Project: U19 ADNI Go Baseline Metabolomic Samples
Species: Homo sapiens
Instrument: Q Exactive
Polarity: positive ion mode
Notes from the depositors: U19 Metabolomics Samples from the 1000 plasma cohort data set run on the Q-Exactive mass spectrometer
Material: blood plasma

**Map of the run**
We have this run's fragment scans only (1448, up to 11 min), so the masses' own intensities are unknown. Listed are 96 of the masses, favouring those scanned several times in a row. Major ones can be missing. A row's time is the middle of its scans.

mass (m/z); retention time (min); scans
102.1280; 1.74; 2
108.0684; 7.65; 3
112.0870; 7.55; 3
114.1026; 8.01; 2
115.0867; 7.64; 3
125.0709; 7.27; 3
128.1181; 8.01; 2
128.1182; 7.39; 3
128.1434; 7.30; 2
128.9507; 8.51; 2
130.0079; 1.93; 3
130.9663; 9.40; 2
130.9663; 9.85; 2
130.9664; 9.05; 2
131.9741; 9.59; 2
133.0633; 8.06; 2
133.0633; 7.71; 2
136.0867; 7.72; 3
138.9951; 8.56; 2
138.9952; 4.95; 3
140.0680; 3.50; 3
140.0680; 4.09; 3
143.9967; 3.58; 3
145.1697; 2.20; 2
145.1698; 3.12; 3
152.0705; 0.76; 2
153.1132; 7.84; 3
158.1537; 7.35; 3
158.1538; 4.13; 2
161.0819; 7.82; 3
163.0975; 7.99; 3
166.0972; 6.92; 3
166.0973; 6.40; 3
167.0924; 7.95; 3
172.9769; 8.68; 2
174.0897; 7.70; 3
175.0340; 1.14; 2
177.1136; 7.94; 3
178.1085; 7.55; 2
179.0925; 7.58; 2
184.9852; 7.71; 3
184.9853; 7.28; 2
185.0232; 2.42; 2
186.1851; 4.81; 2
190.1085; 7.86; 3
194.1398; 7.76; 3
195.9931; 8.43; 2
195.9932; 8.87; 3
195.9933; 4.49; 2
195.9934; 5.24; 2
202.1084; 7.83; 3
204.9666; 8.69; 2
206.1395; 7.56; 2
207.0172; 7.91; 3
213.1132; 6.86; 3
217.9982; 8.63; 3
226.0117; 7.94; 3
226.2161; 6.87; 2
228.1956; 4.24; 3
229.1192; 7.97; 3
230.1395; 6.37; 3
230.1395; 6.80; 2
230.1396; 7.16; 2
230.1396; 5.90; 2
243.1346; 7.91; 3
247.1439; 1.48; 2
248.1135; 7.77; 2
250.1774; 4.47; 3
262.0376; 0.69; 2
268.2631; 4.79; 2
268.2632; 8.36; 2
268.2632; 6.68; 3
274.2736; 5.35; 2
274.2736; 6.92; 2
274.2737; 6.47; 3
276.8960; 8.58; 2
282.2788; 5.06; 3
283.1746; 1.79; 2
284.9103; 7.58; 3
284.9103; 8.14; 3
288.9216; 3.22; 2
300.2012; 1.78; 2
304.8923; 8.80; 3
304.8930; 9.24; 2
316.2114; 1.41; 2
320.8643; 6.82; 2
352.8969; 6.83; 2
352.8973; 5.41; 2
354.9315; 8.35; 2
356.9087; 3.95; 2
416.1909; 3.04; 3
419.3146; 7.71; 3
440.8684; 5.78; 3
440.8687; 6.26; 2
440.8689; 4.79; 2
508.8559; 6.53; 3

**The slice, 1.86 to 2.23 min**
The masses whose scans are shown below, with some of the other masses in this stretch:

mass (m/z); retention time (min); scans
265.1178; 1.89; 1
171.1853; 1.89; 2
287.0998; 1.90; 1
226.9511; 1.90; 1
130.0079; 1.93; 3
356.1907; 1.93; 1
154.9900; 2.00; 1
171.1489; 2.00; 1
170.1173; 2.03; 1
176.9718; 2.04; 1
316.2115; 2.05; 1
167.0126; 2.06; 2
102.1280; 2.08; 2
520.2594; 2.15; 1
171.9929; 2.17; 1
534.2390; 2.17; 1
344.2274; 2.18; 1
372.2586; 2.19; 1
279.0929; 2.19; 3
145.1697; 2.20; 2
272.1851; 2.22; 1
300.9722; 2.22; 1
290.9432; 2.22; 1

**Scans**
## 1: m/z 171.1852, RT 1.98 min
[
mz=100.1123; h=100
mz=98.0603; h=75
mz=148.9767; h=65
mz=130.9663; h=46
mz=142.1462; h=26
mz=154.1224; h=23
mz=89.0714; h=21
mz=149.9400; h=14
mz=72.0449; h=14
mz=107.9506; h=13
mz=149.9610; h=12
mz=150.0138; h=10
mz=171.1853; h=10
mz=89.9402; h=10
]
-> Tentative composition C10H23N2+. Much of the strong signal is not assigned to this ion.

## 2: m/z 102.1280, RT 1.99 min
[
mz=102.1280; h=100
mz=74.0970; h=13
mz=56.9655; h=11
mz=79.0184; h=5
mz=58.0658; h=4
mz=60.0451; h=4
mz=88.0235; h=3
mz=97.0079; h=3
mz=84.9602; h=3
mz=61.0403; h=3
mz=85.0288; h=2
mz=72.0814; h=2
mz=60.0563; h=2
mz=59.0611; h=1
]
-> Assigned ions: 74.0970 C4H12N+, 72.0814 C4H10N+, 58.0658 C3H8N+. [M+H]+ of C6H15N; best candidate, uncertain: Triethylamine, CCN(CC)CC.

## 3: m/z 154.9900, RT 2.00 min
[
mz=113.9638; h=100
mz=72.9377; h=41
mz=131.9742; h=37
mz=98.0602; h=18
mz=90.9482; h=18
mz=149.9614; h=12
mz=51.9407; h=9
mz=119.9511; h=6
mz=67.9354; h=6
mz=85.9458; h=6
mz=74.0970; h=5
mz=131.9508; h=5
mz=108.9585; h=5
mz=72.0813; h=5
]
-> Reads as inorganic or metal-containing ion. Confidence 0.80.

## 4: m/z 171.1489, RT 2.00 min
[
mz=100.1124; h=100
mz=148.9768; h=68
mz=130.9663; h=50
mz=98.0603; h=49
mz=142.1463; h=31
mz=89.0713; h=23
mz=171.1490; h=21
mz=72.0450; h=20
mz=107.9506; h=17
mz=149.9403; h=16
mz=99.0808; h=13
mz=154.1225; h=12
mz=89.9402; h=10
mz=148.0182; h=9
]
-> Assigned product ions: 100.1124 C6H14N+, 98.0603 C5H8NO+. Likely formula C9H18N2O ([M+H]+, ion C9H19N2O+). Confidence 0.80.

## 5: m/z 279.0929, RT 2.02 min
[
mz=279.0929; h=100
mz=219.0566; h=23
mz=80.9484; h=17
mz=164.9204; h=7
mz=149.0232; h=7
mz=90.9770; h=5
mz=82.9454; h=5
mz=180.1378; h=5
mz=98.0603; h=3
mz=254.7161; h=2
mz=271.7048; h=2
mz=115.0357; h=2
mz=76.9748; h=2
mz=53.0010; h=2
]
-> Tentative composition C18H16OP+. A better scan would help confirm this.

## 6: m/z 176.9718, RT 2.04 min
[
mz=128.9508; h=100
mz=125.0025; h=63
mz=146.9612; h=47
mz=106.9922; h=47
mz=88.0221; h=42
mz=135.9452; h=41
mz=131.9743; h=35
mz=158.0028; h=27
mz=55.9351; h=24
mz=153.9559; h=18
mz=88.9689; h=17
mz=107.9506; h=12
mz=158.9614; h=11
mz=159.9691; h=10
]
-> Reads as inorganic or metal-containing ion. Confidence 0.80.

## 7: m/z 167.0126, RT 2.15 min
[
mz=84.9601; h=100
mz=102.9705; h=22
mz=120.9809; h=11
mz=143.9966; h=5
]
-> Reads as inorganic or metal-containing ion. Confidence 0.80.

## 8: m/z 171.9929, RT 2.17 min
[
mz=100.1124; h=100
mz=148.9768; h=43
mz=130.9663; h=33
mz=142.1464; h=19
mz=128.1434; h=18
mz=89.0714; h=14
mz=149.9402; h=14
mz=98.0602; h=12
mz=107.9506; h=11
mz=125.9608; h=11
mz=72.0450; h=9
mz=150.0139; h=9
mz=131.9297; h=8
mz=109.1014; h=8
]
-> Reads as inorganic or metal-containing ion. Confidence 0.80.

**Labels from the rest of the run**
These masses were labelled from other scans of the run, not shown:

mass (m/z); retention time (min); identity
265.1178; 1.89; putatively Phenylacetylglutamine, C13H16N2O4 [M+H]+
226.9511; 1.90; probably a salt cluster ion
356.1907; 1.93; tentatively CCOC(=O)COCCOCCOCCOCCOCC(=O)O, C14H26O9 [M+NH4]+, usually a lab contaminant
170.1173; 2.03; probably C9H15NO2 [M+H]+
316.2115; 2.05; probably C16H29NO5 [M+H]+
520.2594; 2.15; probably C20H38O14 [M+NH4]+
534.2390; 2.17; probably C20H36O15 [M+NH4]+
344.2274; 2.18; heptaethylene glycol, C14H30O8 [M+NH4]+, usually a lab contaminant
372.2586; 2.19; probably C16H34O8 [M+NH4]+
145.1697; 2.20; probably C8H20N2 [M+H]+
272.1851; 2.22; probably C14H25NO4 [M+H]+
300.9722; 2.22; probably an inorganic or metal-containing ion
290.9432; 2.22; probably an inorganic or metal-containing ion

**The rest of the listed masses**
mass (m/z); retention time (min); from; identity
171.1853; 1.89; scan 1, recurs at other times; tentatively C10H23N2+ (the spectrum may be mixed) (perhaps background, or a peak's tail)
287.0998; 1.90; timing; probably [M+Na]+ of the molecule that gives 265.1178 (putatively Phenylacetylglutamine)
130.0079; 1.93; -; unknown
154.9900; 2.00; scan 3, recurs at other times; probably an inorganic or metal-containing ion (perhaps background, or a peak's tail)
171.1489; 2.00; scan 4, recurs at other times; probably C9H18N2O [M+H]+ (perhaps background, or a peak's tail)
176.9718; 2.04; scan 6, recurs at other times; probably an inorganic or metal-containing ion (perhaps background, or a peak's tail)
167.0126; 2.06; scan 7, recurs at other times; probably an inorganic or metal-containing ion (perhaps background, or a peak's tail)
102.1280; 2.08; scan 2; tentatively Triethylamine, C6H15N [M+H]+, usually a lab contaminant
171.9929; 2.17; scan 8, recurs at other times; probably an inorganic or metal-containing ion (perhaps background, or a peak's tail)
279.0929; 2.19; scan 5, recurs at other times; tentatively C18H16OP+ (perhaps background, or a peak's tail)

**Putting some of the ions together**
- At 1.89 min, 2 masses probably come from one molecule, putatively Phenylacetylglutamine (C13H16N2O4): 265.1178 [M+H]+ and 287.0998 [M+Na]+.